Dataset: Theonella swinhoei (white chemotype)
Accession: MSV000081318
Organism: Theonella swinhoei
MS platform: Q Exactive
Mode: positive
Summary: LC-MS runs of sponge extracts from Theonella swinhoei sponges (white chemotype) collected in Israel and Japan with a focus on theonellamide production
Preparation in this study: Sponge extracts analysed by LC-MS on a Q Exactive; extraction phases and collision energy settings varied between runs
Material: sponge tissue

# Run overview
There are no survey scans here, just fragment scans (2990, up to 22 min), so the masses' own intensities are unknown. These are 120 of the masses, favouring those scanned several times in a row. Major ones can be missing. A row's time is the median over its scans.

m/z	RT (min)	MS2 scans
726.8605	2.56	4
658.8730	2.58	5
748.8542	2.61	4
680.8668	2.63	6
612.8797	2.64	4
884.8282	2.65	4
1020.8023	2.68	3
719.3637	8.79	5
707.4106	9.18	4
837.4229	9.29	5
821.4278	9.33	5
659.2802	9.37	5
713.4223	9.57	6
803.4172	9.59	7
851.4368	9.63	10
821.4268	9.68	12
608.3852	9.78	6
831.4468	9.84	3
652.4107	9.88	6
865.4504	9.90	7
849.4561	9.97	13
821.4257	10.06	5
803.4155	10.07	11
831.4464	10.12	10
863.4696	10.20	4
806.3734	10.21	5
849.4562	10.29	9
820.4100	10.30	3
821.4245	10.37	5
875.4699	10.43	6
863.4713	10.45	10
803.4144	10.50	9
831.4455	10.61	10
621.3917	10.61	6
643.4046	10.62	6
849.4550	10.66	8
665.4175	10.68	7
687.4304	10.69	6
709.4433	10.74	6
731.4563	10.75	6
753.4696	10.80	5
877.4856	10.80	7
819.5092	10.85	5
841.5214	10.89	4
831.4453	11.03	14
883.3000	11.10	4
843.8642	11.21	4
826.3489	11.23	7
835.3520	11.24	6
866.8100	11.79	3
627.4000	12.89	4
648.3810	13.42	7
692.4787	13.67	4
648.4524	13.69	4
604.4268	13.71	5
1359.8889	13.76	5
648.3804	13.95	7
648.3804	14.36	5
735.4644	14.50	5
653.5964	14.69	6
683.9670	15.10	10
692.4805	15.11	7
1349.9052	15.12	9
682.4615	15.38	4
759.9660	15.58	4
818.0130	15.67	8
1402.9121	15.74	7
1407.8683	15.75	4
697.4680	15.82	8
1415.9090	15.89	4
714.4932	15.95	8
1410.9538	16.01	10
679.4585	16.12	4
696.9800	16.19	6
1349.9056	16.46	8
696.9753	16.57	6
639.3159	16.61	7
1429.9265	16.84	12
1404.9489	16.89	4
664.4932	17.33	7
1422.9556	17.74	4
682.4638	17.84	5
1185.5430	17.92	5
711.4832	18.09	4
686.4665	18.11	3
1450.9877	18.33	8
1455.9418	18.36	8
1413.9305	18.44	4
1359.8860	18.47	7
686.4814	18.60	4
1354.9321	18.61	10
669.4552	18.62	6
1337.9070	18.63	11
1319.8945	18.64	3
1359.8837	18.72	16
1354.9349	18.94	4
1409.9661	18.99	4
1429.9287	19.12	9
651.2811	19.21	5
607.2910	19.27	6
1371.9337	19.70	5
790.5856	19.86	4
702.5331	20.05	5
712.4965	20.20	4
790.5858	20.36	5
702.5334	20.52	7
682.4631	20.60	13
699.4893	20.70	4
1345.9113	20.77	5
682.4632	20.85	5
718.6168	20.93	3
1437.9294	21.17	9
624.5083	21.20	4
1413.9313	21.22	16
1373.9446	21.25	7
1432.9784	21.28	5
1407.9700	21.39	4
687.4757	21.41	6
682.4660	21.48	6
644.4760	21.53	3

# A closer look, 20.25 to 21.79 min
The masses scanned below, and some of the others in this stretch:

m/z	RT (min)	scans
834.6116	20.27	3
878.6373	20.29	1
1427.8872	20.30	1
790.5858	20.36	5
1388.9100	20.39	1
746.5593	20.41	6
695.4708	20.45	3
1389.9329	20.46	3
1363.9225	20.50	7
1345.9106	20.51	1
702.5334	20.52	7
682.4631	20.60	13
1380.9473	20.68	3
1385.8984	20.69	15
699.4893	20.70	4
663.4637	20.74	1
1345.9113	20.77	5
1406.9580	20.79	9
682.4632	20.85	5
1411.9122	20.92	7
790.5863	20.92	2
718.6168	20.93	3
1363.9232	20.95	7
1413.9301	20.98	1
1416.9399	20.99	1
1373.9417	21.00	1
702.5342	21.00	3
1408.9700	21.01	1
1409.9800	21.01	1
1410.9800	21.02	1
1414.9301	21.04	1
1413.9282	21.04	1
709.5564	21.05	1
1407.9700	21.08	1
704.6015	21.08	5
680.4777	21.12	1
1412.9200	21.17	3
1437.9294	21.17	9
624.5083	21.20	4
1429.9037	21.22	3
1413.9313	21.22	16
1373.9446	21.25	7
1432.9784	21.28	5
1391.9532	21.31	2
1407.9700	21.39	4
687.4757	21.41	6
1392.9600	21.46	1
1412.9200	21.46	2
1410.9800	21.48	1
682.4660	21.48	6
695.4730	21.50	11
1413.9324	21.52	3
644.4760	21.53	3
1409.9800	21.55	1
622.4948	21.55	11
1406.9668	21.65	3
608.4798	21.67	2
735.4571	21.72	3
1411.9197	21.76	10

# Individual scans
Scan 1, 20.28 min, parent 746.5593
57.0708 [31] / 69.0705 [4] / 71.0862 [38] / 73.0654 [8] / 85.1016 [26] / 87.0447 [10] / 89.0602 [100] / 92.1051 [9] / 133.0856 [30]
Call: Likely formula C37H76O13 ([M+NH4]+, ion C37H80NO13+). Confidence 0.96. Class: Organooxygen compounds.
Peak formulas, by exact mass: 57.0708: C4H9+; 69.0705: C5H9+; 71.0862: C5H11+; 73.0654: C4H9O+; 85.1016: C6H13+; 87.0447: C4H7O2+; 89.0602: C4H9O2+; 133.0856: C6H13O3+

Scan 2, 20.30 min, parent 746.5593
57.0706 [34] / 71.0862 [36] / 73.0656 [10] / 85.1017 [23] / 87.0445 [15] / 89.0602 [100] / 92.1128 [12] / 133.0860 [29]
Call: Likely formula C37H76O13 ([M+NH4]+, ion C37H80NO13+). Confidence 0.96. Class: Organooxygen compounds.
Peak formulas, by exact mass: 57.0706: C4H9+; 71.0862: C5H11+; 73.0656: C4H9O+; 85.1017: C6H13+; 87.0445: C4H7O2+; 89.0602: C4H9O2+; 133.0860: C6H13O3+

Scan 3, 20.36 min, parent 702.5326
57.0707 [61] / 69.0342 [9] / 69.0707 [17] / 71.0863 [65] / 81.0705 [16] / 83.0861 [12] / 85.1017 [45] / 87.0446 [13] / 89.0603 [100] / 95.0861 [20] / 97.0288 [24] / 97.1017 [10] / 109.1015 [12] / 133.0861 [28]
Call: Likely formula C35H72O12 ([M+NH4]+, ion C35H76NO12+). Confidence 0.78. Class: Organooxygen compounds. This scan alone may not settle the call.
Peak formulas, by exact mass: 57.0707: C4H9+; 69.0342: C4H5O+; 69.0707: C5H9+; 71.0863: C5H11+; 81.0705: C6H9+; 83.0861: C6H11+; 85.1017: C6H13+; 87.0446: C4H7O2+; 89.0603: C4H9O2+; 95.0861: C7H11+; 97.0288: C5H5O2+; 97.1017: C7H13+; 109.1015: C8H13+; 133.0861: C6H13O3+
Chance of each structure for C35H72O12 [M+NH4]+: CCCCCCCCCCCCCOCCOCCOCCOCCOCCOCCOCCOCCOCCOCCOCCO: 0.23; CC(C)CCCCCCCCCCOCCOCCOCCOCCOCCOCCOCCOCCOCCOCCOCCO: 0.06; other: 0.71

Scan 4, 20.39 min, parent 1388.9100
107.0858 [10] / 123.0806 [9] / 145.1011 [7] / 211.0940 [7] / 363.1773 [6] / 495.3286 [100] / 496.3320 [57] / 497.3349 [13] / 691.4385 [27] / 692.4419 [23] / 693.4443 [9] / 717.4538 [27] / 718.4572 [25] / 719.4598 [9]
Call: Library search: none. No formula scored well. Low-mass fragments fit 145.1011 C11H13+, 107.0858 C8H11+.

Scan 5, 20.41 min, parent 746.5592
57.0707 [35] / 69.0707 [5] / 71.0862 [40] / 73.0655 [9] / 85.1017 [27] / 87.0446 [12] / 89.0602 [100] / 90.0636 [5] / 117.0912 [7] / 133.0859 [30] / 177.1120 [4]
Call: Likely formula C37H76O13 ([M+NH4]+, ion C37H80NO13+). Confidence 0.98. Class: Organooxygen compounds.
Peak formulas, by exact mass: 57.0707: C4H9+; 69.0707: C5H9+; 71.0862: C5H11+; 73.0655: C4H9O+; 85.1017: C6H13+; 87.0446: C4H7O2+; 89.0602: C4H9O2+; 117.0912: C6H13O2+; 133.0859: C6H13O3+; 177.1120: C8H17O4+

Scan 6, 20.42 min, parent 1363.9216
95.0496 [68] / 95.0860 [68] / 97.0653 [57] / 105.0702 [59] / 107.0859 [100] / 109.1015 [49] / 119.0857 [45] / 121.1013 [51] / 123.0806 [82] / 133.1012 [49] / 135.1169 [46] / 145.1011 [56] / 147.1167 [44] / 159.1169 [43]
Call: Ion formula probably C76H131O20+. Confidence 0.75.
Peak formulas, by exact mass: 95.0496: C6H7O+; 95.0860: C7H11+; 97.0653: C6H9O+; 105.0702: C8H9+; 107.0859: C8H11+; 109.1015: C8H13+; 119.0857: C9H11+; 121.1013: C9H13+; 123.0806: C8H11O+; 133.1012: C10H13+; 135.1169: C10H15+; 145.1011: C11H13+; 147.1167: C11H15+; 159.1169: C12H15+

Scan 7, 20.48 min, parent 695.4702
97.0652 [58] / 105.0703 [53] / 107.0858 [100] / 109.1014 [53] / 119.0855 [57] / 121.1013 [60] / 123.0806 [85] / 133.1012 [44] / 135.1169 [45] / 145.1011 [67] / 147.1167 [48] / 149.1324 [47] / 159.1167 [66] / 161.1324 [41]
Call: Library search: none. No formula scored well. Low-mass fragments fit 159.1167 C12H15+, 149.1324 C11H17+, 145.1011 C11H13+, 135.1169 C10H15+, 133.1012 C10H13+, 121.1013 C9H13+, 119.0855 C9H11+, 109.1014 C8H13+, 107.0858 C8H11+, 105.0703 C8H9+, 97.0652 C6H9O+.

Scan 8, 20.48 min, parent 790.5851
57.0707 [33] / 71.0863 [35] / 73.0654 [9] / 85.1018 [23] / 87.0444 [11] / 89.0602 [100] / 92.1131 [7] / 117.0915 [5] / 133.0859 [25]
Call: Likely formula C39H80O14 ([M+NH4]+, ion C39H84NO14+). Confidence 0.88. Class: Organooxygen compounds.
Peak formulas, by exact mass: 57.0707: C4H9+; 71.0863: C5H11+; 73.0654: C4H9O+; 85.1018: C6H13+; 87.0444: C4H7O2+; 89.0602: C4H9O2+; 117.0915: C6H13O2+; 133.0859: C6H13O3+
Chance of each structure for C39H80O14 [M+NH4]+: CCCCCCCCCCCCCOCCOCCOCCOCCOCCOCCOCCOCCOCCOCCOCCOCCOCCO: 0.26; CC(C)CCCCCCCCCCOCCOCCOCCOCCOCCOCCOCCOCCOCCOCCOCCOCCOCCO: 0.05; other: 0.69

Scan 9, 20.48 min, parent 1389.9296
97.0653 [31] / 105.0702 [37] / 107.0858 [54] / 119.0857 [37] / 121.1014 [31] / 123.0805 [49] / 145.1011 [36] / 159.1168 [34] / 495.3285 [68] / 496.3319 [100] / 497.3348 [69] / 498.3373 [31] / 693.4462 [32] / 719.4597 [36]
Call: Ion formula probably C78H133O20+. Confidence 0.82.
Peak formulas, by exact mass: 97.0653: C6H9O+; 105.0702: C8H9+; 107.0858: C8H11+; 119.0857: C9H11+; 121.1014: C9H13+; 123.0805: C8H11O+; 145.1011: C11H13+; 159.1168: C12H15+; 495.3285: C35H43O2+; 497.3348: C24H49O10+

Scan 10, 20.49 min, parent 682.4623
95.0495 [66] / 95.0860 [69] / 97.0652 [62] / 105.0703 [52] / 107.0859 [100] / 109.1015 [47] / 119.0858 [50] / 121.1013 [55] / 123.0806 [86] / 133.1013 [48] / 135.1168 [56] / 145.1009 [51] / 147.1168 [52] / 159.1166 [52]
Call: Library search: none. No formula scored well. Low-mass fragments fit 147.1168 C11H15+, 135.1168 C10H15+, 133.1013 C10H13+, 121.1013 C9H13+, 119.0858 C9H11+, 109.1015 C8H13+, 107.0859 C8H11+, 105.0703 C8H9+, 97.0652 C6H9O+, 95.0860 C7H11+, 95.0495 C6H7O+.

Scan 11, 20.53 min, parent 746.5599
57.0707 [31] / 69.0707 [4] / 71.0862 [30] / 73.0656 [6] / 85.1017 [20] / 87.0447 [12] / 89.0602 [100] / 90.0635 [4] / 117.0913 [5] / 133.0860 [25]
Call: Likely formula C37H76O13 ([M+NH4]+, ion C37H80NO13+). Confidence 0.98. Class: Organooxygen compounds.
Peak formulas, by exact mass: 57.0707: C4H9+; 69.0707: C5H9+; 71.0862: C5H11+; 73.0656: C4H9O+; 85.1017: C6H13+; 87.0447: C4H7O2+; 89.0602: C4H9O2+; 117.0913: C6H13O2+; 133.0860: C6H13O3+

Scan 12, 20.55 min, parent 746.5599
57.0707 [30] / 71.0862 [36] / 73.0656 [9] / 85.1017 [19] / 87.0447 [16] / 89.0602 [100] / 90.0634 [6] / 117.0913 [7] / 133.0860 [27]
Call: Likely formula C37H76O13 ([M+NH4]+, ion C37H80NO13+). Confidence 0.98. Class: Organooxygen compounds.
Peak formulas, by exact mass: 57.0707: C4H9+; 71.0862: C5H11+; 73.0656: C4H9O+; 85.1017: C6H13+; 87.0447: C4H7O2+; 89.0602: C4H9O2+; 117.0913: C6H13O2+; 133.0860: C6H13O3+

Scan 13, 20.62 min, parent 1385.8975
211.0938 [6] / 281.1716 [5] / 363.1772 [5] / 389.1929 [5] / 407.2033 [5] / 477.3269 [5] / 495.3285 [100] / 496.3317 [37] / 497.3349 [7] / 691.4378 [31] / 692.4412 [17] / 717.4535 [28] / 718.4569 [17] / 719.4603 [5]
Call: Ion formula probably C76H130NaO20+. Confidence 0.56.
Peak formulas, by exact mass: 363.1772: C27H23O+; 389.1929: C29H25O+; 407.2033: C29H27O2+; 495.3285: C35H43O2+

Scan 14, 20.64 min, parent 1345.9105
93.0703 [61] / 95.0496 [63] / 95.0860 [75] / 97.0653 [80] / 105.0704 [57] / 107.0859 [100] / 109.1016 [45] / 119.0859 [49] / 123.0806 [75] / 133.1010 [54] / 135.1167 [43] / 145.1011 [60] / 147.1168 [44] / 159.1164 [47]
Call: Ion formula probably C76H129O19+. Confidence 0.53.
Peak formulas, by exact mass: 93.0703: C7H9+; 95.0496: C6H7O+; 95.0860: C7H11+; 97.0653: C6H9O+; 105.0704: C8H9+; 107.0859: C8H11+; 109.1016: C8H13+; 119.0859: C9H11+; 123.0806: C8H11O+; 133.1010: C10H13+; 135.1167: C10H15+; 145.1011: C11H13+; 147.1168: C11H15+

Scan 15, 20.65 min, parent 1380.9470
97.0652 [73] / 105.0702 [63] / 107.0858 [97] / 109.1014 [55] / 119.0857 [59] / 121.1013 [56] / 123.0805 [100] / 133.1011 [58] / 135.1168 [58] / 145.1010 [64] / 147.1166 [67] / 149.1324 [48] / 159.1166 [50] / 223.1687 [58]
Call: Likely formula C76H130O20 ([M+NH4]+, ion C76H134NO20+). Confidence 0.75.
Peak formulas, by exact mass: 97.0652: C6H9O+; 105.0702: C8H9+; 107.0858: C8H11+; 109.1014: C8H13+; 119.0857: C9H11+; 121.1013: C9H13+; 123.0805: C8H11O+; 133.1011: C10H13+; 135.1168: C10H15+; 145.1010: C11H13+; 147.1166: C11H15+; 149.1324: C11H17+; 159.1166: C12H15+

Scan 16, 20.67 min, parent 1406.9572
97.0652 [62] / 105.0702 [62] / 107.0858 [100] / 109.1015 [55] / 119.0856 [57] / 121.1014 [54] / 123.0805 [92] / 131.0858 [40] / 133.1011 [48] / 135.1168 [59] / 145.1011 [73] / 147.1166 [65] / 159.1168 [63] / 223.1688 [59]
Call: Likely formula C78H132O20 ([M+NH4]+, ion C78H136NO20+). Confidence 0.83.
Peak formulas, by exact mass: 97.0652: C6H9O+; 105.0702: C8H9+; 107.0858: C8H11+; 109.1015: C8H13+; 119.0856: C9H11+; 121.1014: C9H13+; 123.0805: C8H11O+; 131.0858: C10H11+; 133.1011: C10H13+; 135.1168: C10H15+; 145.1011: C11H13+; 147.1166: C11H15+; 159.1168: C12H15+
Chance of each structure for C78H132O20 [M+NH4]+: Swinholide A, COC1CC(C)OC(CCC(C)C(O)C(C)C2OC(=O)C=CC(C)=CCC(O)CC3C=CCC(CC(OC)C(C)C(O)CC(O)C(C)C(C(C)C(O)C(C)CCC4CC(OC)CC(C)O4)OC(=O)C=CC(C)=CCC(O)CC4C=CCC(CC(OC)C(C)C(O)CC(O)C2C)O4)O3)C1: 0.07; COC1CC(C)OC(CCC(C)C(O)C(C)C(O)C(C)C2CC(O)C(C)C(OC)CC3CC=CC(CC(O)CC=C(C)C=CC(=O)OC(C(C)CCC4CC(OC)CC(C)O4)C(C)C(O)C(C)C(O)CC(O)C(C)C(OC)CC4CC=CC(CC(O)CC=C(C)C=CC(=O)O2)O4)O3)C1: 0.04; other: 0.89

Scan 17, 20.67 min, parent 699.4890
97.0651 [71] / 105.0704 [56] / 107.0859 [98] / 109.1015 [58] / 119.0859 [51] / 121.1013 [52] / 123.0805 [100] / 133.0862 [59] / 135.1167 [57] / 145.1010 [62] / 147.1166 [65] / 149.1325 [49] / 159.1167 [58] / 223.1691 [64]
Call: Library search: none. No formula scored well. Low-mass fragments fit 149.1325 C11H17+, 145.1010 C11H13+, 135.1167 C10H15+, 121.1013 C9H13+, 119.0859 C9H11+, 109.1015 C8H13+, 107.0859 C8H11+, 105.0704 C8H9+, 97.0651 C6H9O+.

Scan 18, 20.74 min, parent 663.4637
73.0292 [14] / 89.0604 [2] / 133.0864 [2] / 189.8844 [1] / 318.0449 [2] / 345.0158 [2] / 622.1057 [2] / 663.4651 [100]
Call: Ion formula probably C33H68NaO11+. Another ion of the same compound would help confirm this. Confidence 0.66.
Peak formulas, by exact mass: 73.0292: C3H5O2+; 89.0604: C4H9O2+; 133.0864: C6H13O3+; 663.4651: C33H68NaO11+ (precursor)

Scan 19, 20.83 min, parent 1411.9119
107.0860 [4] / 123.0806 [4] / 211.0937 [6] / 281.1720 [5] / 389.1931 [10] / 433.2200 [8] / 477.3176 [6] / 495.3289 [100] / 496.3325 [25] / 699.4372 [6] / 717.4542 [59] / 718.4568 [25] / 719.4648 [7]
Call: Ion formula probably C78H132NaO20+. Confidence 0.78.
Peak formulas, by exact mass: 107.0860: C8H11+; 123.0806: C8H11O+; 389.1931: C29H25O+; 433.2200: C22H34NaO7+; 477.3176: C35H41O+; 495.3289: C35H43O2+

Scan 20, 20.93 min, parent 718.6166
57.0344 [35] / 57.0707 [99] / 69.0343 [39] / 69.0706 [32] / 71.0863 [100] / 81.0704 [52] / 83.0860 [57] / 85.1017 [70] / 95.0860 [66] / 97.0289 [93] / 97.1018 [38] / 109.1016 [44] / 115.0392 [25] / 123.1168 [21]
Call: Ion formula probably C41H84NO8+. Confidence 0.79.
Peak formulas, by exact mass: 57.0344: C3H5O+; 57.0707: C4H9+; 69.0343: C4H5O+; 69.0706: C5H9+; 71.0863: C5H11+; 81.0704: C6H9+; 83.0860: C6H11+; 85.1017: C6H13+; 95.0860: C7H11+; 97.0289: C5H5O2+; 97.1018: C7H13+; 109.1016: C8H13+; 115.0392: C5H7O3+; 123.1168: C9H15+

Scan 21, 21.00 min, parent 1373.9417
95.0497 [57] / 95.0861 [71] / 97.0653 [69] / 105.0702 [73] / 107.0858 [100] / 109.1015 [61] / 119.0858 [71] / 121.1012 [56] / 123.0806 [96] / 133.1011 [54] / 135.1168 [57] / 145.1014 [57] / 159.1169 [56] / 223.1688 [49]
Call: Ion formula probably C78H133O19+. Confidence 0.68.
Peak formulas, by exact mass: 95.0497: C6H7O+; 95.0861: C7H11+; 97.0653: C6H9O+; 105.0702: C8H9+; 107.0858: C8H11+; 109.1015: C8H13+; 119.0858: C9H11+; 121.1012: C9H13+; 123.0806: C8H11O+; 133.1011: C10H13+; 135.1168: C10H15+; 145.1014: C11H13+; 159.1169: C12H15+
Chance of each structure for C78H134O20 [M+H-H2O]+: COC1CC(C)OC(CCC(C)C(O)C(C)C2OC(=O)C=CC(C)=CCC(O)CC3CCCC(CC(OC)C(C)C(O)CC(O)C(C)C(C(C)C(O)C(C)CCC4CC(OC)CC(C)O4)OC(=O)C=CC(C)=CCC(O)CC4C=CCC(CC(OC)C(C)C(O)CC(O)C2C)O4)O3)C1: 0.16; other: 0.84

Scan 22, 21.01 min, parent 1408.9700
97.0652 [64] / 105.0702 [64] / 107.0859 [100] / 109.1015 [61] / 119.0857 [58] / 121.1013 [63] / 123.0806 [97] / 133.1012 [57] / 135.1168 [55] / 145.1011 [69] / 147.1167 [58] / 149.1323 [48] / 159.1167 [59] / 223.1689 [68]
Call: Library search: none. No formula scored well. Low-mass fragments fit 147.1167 C11H15+, 145.1011 C11H13+, 135.1168 C10H15+, 133.1012 C10H13+, 121.1013 C9H13+, 119.0857 C9H11+, 109.1015 C8H13+, 107.0859 C8H11+, 105.0702 C8H9+, 97.0652 C6H9O+.

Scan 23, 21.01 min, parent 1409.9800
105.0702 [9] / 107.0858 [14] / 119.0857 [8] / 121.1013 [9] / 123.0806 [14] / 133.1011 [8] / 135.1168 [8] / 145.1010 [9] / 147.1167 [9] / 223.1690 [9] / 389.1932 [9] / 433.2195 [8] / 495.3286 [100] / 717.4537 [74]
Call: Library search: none. No formula scored well. Low-mass fragments fit 145.1010 C11H13+, 135.1168 C10H15+, 133.1011 C10H13+, 121.1013 C9H13+, 119.0857 C9H11+, 107.0858 C8H11+, 105.0702 C8H9+.

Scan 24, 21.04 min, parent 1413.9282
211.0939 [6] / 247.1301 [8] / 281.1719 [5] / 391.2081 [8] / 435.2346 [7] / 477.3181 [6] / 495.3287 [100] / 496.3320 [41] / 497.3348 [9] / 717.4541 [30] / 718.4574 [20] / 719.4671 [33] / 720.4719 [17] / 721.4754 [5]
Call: [M+Na]+ of C78H134O20; a weak lead is COC1CC(C)OC(CCC(C)C(O)C(C)C2OC(=O)C=CC(C)=CCC(O)CC3CCCC(CC(OC)C(C)C(O)CC(O)C(C)C(C(C)C(O)C(C)CCC4CC(OC)CC(C)O4)OC(=O)C=CC(C)=CCC(O)CC4C=CCC(CC(OC)C(C)C(O)CC(O)C2C)O4)O3)C1 or something close to it. Confidence 0.51.
Peak formulas, by exact mass: 391.2081: C29H27O+; 435.2346: C31H31O2+; 477.3181: C35H41O+; 495.3287: C35H43O2+
Chance of each structure for C78H134O20 [M+Na]+: COC1CC(C)OC(CCC(C)C(O)C(C)C2OC(=O)C=CC(C)=CCC(O)CC3CCCC(CC(OC)C(C)C(O)CC(O)C(C)C(C(C)C(O)C(C)CCC4CC(OC)CC(C)O4)OC(=O)C=CC(C)=CCC(O)CC4C=CCC(CC(OC)C(C)C(O)CC(O)C2C)O4)O3)C1: 0.32; COC1CC(C)OC(CCC(C)C(O)C(C)C(O)C(C)C(O)CC2OC(O)C=CC(C)=CCC(O)CC3C=CCC(CC(OC)C(C)C(O)CC(O)C(C)C(O)C(C)C(C(C)CCC4CC(OC)CC(C)O4)OC(=O)C=CC(C)=CCC(O)CC4C=CCC(CC(OC)C2C)O4)O3)C1: 0.03; other: 0.65

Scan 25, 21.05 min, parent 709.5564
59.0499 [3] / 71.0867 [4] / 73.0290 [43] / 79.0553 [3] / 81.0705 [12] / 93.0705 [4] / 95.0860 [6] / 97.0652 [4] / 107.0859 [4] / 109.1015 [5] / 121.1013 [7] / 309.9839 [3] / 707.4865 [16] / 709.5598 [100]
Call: Likely formula C40H78O8 ([M+Na]+, ion C40H78NaO8+). Another ion of the same compound would help confirm this. Confidence 0.71.
Peak formulas, by exact mass: 59.0499: C3H7O+; 71.0867: C5H11+; 73.0290: C3H5O2+; 79.0553: C6H7+; 81.0705: C6H9+; 93.0705: C7H9+; 95.0860: C7H11+; 97.0652: C6H9O+; 107.0859: C8H11+; 109.1015: C8H13+; 121.1013: C9H13+; 709.5598: C40H78NaO8+ (precursor)

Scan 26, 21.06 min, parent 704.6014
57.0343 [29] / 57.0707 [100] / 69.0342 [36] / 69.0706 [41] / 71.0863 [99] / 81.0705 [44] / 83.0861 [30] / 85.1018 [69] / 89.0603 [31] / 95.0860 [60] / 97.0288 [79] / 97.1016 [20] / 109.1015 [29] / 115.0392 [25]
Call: Likely formula C40H78O8 ([M+NH4]+, ion C40H82NO8+). Confidence 0.80.
Peak formulas, by exact mass: 57.0343: C3H5O+; 57.0707: C4H9+; 69.0342: C4H5O+; 69.0706: C5H9+; 71.0863: C5H11+; 81.0705: C6H9+; 83.0861: C6H11+; 85.1018: C6H13+; 95.0860: C7H11+; 97.0288: C5H5O2+; 97.1016: C7H13+; 109.1015: C8H13+; 115.0392: C5H7O3+

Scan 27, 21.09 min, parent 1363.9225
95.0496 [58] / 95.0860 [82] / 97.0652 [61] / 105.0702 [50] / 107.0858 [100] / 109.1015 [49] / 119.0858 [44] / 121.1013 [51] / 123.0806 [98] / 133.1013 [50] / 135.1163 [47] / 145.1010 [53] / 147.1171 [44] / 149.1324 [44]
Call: Ion formula probably C76H131O20+. Confidence 0.75.
Peak formulas, by exact mass: 95.0496: C6H7O+; 95.0860: C7H11+; 97.0652: C6H9O+; 105.0702: C8H9+; 107.0858: C8H11+; 109.1015: C8H13+; 119.0858: C9H11+; 121.1013: C9H13+; 123.0806: C8H11O+; 133.1013: C10H13+; 145.1010: C11H13+; 147.1171: C11H15+; 149.1324: C11H17+

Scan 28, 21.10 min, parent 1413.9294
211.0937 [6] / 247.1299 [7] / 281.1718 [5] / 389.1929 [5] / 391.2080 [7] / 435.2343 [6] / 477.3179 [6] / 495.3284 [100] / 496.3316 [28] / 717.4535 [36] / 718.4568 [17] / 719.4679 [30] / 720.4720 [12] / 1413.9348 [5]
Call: [M+Na]+ of C78H134O20; a weak lead is COC1CC(C)OC(CCC(C)C(O)C(C)C2OC(=O)C=CC(C)=CCC(O)CC3CCCC(CC(OC)C(C)C(O)CC(O)C(C)C(C(C)C(O)C(C)CCC4CC(OC)CC(C)O4)OC(=O)C=CC(C)=CCC(O)CC4C=CCC(CC(OC)C(C)C(O)CC(O)C2C)O4)O3)C1 or something close to it.

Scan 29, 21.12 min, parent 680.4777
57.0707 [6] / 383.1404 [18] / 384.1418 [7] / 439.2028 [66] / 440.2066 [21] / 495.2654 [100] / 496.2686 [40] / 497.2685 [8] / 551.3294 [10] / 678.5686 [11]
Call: Ion formula probably C42H67NO4P+.

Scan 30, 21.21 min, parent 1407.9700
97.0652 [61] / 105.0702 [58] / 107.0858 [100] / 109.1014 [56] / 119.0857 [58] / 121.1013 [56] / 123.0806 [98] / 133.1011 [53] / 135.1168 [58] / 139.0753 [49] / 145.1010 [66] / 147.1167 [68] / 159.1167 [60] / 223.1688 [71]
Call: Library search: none. No formula scored well. Low-mass fragments fit 147.1167 C11H15+, 135.1168 C10H15+, 133.1011 C10H13+, 121.1013 C9H13+, 119.0857 C9H11+, 109.1014 C8H13+, 107.0858 C8H11+, 105.0702 C8H9+, 97.0652 C6H9O+.

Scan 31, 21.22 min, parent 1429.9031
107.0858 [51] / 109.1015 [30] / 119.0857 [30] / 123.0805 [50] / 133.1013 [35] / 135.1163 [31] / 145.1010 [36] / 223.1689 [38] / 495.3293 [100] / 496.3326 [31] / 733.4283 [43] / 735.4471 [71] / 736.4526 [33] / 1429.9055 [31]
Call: Appears at about the same time as scan 28, and together they fit one molecule, C78H134O20, as [M+Na]+ there and [M+K]+ here. That would make the ion C78H134KO20+.
Peak formulas, by exact mass: 107.0858: C8H11+; 109.1015: C8H13+; 119.0857: C9H11+; 123.0805: C8H11O+; 133.1013: C10H13+; 145.1010: C11H13+; 495.3293: C35H43O2+; 1429.9055: C78H134KO20+ (precursor)

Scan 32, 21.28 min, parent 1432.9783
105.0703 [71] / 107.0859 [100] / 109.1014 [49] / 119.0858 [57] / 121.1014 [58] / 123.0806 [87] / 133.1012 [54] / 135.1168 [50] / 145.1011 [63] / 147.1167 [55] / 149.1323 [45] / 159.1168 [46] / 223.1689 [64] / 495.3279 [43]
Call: Ion formula probably C80H138NO20+. Another ion of the same compound would help confirm this. Confidence 0.75.
Peak formulas, by exact mass: 105.0703: C8H9+; 107.0859: C8H11+; 109.1014: C8H13+; 119.0858: C9H11+; 121.1014: C9H13+; 123.0806: C8H11O+; 133.1012: C10H13+; 135.1168: C10H15+; 145.1011: C11H13+; 147.1167: C11H15+; 149.1323: C11H17+; 159.1168: C12H15+; 495.3279: C35H43O2+

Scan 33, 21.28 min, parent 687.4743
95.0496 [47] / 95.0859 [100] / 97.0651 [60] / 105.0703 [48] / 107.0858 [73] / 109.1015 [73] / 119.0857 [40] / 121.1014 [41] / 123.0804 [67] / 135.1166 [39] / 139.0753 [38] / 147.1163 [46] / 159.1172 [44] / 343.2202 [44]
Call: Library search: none. No formula scored well. Low-mass fragments fit 159.1172 C12H15+, 121.1014 C9H13+, 119.0857 C9H11+, 109.1015 C8H13+, 107.0858 C8H11+, 105.0703 C8H9+, 97.0651 C6H9O+, 95.0859 C7H11+, 95.0496 C6H7O+.

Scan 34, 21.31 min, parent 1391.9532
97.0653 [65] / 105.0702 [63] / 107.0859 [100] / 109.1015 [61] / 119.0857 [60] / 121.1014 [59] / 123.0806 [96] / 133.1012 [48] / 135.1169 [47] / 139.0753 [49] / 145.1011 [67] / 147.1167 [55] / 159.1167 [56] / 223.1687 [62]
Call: Ion formula probably C78H135O20+. Confidence 0.76.
Peak formulas, by exact mass: 97.0653: C6H9O+; 105.0702: C8H9+; 107.0859: C8H11+; 109.1015: C8H13+; 119.0857: C9H11+; 121.1014: C9H13+; 123.0806: C8H11O+; 133.1012: C10H13+; 135.1169: C10H15+; 139.0753: C8H11O2+; 145.1011: C11H13+; 147.1167: C11H15+; 159.1167: C12H15+

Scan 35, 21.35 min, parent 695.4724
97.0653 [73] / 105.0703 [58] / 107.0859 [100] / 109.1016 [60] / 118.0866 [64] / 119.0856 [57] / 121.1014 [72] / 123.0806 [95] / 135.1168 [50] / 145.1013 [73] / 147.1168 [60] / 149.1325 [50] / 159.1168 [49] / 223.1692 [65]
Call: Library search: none. No formula scored well. Low-mass fragments fit 159.1168 C12H15+, 149.1325 C11H17+, 147.1168 C11H15+, 145.1013 C11H13+, 135.1168 C10H15+, 121.1014 C9H13+, 119.0856 C9H11+, 118.0866 C5H12NO2+, 109.1016 C8H13+, 107.0859 C8H11+, 105.0703 C8H9+, 97.0653 C6H9O+.

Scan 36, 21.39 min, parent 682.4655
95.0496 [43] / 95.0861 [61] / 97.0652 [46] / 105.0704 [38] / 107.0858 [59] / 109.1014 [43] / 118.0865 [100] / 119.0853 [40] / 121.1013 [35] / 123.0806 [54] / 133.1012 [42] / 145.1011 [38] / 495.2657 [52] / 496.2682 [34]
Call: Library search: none. No formula scored well. Low-mass fragments fit 145.1011 C11H13+, 133.1012 C10H13+, 121.1013 C9H13+, 118.0865 C5H12NO2+, 109.1014 C8H13+, 107.0858 C8H11+, 105.0704 C8H9+, 97.0652 C6H9O+, 95.0861 C7H11+, 95.0496 C6H7O+.

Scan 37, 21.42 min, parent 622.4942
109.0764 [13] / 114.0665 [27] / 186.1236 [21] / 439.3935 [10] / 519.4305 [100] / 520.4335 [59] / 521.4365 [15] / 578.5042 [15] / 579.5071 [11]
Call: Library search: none. No formula scored well. Low-mass fragments fit 114.0665 C4H8N3O+, 109.0764 C6H9N2+.

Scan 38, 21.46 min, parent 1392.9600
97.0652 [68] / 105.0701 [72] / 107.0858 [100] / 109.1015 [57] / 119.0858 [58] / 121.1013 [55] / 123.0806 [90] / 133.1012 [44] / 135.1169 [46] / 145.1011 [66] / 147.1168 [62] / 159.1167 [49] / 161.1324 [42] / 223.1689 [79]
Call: Ion formula probably C78H135O20+. The selected precursor is its M+1 isotope peak. Confidence 0.75.

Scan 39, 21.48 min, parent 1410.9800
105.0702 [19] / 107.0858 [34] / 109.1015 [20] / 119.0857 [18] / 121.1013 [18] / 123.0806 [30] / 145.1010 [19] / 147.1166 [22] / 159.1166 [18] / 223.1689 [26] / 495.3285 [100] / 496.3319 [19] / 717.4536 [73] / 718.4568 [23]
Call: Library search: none. No formula scored well. Low-mass fragments fit 121.1013 C9H13+, 119.0857 C9H11+, 109.1015 C8H13+, 107.0858 C8H11+, 105.0702 C8H9+.

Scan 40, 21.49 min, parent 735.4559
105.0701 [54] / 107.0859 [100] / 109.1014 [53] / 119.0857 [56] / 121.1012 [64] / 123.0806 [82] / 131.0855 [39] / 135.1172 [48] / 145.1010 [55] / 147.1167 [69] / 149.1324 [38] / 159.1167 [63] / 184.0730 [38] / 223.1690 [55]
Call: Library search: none. No formula scored well. Low-mass fragments fit 149.1324 C11H17+, 147.1167 C11H15+, 135.1172 C10H15+, 131.0855 C10H11+, 121.1012 C9H13+, 119.0857 C9H11+, 109.1014 C8H13+, 107.0859 C8H11+, 105.0701 C8H9+.

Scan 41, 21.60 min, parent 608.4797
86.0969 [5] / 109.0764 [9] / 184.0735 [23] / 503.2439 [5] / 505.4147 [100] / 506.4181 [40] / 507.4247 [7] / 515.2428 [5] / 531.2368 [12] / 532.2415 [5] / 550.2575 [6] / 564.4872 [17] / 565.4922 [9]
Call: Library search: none. No formula scored well. Low-mass fragments fit 109.0764 C6H9N2+, 86.0969 C5H12N+.

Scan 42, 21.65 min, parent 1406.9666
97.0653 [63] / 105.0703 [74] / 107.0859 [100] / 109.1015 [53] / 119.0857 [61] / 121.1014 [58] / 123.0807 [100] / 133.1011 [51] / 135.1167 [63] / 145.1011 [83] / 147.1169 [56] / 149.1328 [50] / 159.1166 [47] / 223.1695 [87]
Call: Likely formula C78H132O20 ([M+NH4]+, ion C78H136NO20+). Confidence 0.83.
Peak formulas, by exact mass: 97.0653: C6H9O+; 105.0703: C8H9+; 107.0859: C8H11+; 109.1015: C8H13+; 119.0857: C9H11+; 121.1014: C9H13+; 123.0807: C8H11O+; 133.1011: C10H13+; 135.1167: C10H15+; 145.1011: C11H13+; 147.1169: C11H15+; 149.1328: C11H17+; 159.1166: C12H15+; 223.1695: C14H23O2+
Chance of each structure for C78H132O20 [M+NH4]+: Swinholide A, COC1CC(C)OC(CCC(C)C(O)C(C)C2OC(=O)C=CC(C)=CCC(O)CC3C=CCC(CC(OC)C(C)C(O)CC(O)C(C)C(C(C)C(O)C(C)CCC4CC(OC)CC(C)O4)OC(=O)C=CC(C)=CCC(O)CC4C=CCC(CC(OC)C(C)C(O)CC(O)C2C)O4)O3)C1: 0.07; COC1CC(C)OC(CCC(C)C(O)C(C)C(O)C(C)C2CC(O)C(C)C(OC)CC3CC=CC(CC(O)CC=C(C)C=CC(=O)OC(C(C)CCC4CC(OC)CC(C)O4)C(C)C(O)C(C)C(O)CC(O)C(C)C(OC)CC4CC=CC(CC(O)CC=C(C)C=CC(=O)O2)O4)O3)C1: 0.04; other: 0.89

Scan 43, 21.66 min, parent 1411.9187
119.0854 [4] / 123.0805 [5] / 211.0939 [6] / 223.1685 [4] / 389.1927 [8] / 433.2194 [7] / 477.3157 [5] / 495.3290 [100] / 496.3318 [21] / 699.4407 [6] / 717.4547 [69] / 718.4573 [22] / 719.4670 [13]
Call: Ion formula probably C78H132NaO20+.

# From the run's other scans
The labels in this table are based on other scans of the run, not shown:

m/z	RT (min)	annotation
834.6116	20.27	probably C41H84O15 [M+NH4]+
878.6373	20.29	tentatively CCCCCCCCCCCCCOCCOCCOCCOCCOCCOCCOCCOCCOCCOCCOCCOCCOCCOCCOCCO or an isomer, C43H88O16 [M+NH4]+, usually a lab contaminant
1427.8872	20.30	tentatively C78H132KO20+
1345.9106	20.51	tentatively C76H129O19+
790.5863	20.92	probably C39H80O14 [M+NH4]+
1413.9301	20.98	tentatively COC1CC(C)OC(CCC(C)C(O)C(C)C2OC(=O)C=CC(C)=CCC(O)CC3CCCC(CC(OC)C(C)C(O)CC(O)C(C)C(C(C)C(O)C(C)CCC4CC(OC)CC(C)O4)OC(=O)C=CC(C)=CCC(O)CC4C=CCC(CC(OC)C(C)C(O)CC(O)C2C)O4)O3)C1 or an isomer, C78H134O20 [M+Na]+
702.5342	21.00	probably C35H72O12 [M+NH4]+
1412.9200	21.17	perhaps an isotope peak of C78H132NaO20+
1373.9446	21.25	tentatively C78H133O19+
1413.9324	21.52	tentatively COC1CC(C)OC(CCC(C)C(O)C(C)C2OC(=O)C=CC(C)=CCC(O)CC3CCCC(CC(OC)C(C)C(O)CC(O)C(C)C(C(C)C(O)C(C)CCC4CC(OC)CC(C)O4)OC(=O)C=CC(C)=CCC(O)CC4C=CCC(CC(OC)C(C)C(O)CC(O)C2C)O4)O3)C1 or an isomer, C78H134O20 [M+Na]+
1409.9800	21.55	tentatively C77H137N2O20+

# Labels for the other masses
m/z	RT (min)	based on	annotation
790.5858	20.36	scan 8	probably C39H80O14 [M+NH4]+
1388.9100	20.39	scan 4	not assigned
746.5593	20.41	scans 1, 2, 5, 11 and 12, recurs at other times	probably C37H76O13 [M+NH4]+ (perhaps background, or a peak's tail)
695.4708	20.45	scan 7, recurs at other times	not assigned (perhaps background, or a peak's tail)
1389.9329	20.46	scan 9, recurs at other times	tentatively C78H133O20+ (perhaps background, or a peak's tail)
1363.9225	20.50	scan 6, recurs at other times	tentatively C76H131O20+ (perhaps background, or a peak's tail)
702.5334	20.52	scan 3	probably C35H72O12 [M+NH4]+
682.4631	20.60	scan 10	not assigned
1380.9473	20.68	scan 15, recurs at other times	probably C76H130O20 [M+NH4]+ (perhaps background, or a peak's tail)
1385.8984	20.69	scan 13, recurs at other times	tentatively C76H130NaO20+ (perhaps background, or a peak's tail)
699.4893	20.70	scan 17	not assigned
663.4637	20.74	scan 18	tentatively C33H68NaO11+
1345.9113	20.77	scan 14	tentatively C76H129O19+
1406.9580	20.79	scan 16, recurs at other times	probably C78H132O20 [M+NH4]+ (perhaps background, or a peak's tail)
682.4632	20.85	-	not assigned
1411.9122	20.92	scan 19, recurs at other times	tentatively C78H132NaO20+ (perhaps background, or a peak's tail)
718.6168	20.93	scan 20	tentatively C41H84NO8+
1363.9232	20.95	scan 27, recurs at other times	tentatively C76H131O20+ (perhaps background, or a peak's tail)
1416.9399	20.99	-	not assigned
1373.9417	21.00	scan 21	tentatively C78H133O19+
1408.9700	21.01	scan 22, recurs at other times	not assigned (perhaps background, or a peak's tail)
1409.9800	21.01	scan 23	not assigned
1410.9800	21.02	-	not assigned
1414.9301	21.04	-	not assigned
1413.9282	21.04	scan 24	tentatively COC1CC(C)OC(CCC(C)C(O)C(C)C2OC(=O)C=CC(C)=CCC(O)CC3CCCC(CC(OC)C(C)C(O)CC(O)C(C)C(C(C)C(O)C(C)CCC4CC(OC)CC(C)O4)OC(=O)C=CC(C)=CCC(O)CC4C=CCC(CC(OC)C(C)C(O)CC(O)C2C)O4)O3)C1 or an isomer, C78H134O20 [M+Na]+
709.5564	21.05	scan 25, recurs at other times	probably C40H78O8 [M+Na]+ (perhaps background, or a peak's tail)
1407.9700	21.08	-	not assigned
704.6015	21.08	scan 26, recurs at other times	probably C40H78O8 [M+NH4]+ (perhaps background, or a peak's tail)
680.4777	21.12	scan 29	tentatively C42H67NO4P+
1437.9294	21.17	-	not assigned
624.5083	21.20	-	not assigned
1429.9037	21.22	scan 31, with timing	probably [M+K]+ of the molecule that gives 1413.9313 (C78H134O20)
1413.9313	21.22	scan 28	tentatively COC1CC(C)OC(CCC(C)C(O)C(C)C2OC(=O)C=CC(C)=CCC(O)CC3CCCC(CC(OC)C(C)C(O)CC(O)C(C)C(C(C)C(O)C(C)CCC4CC(OC)CC(C)O4)OC(=O)C=CC(C)=CCC(O)CC4C=CCC(CC(OC)C(C)C(O)CC(O)C2C)O4)O3)C1 or an isomer, C78H134O20 [M+Na]+
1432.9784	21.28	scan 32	tentatively C80H138NO20+
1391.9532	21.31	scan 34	tentatively C78H135O20+
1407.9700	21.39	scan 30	not assigned
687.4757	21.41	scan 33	not assigned
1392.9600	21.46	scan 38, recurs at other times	perhaps an isotope peak of C78H135O20+ (perhaps background, or a peak's tail)
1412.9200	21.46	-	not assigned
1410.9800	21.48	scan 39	not assigned
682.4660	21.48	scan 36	not assigned
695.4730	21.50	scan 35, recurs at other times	not assigned (perhaps background, or a peak's tail)
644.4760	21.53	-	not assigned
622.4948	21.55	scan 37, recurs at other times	not assigned (perhaps background, or a peak's tail)
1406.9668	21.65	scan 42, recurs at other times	probably C78H132O20 [M+NH4]+ (perhaps background, or a peak's tail)
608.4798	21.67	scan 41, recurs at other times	not assigned (perhaps background, or a peak's tail)
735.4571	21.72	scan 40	not assigned
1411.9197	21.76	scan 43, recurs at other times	tentatively C78H132NaO20+ (perhaps background, or a peak's tail)

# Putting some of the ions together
- At 21.22 min, 2 masses probably come from one molecule, tentatively COC1CC(C)OC(CCC(C)C(O)C(C)C2OC(=O)C=CC(C)=CCC(O)CC3CCCC(CC(OC)C(C)C(O)CC(O)C(C)C(C(C)C(O)C(C)CCC4CC(OC)CC(C)O4)OC(=O)C=CC(C)=CCC(O)CC4C=CCC(CC(OC)C(C)C(O)CC(O)C2C)O4)O3)C1 or an isomer (C78H134O20): 1413.9313 [M+Na]+ and 1429.9037 [M+K]+.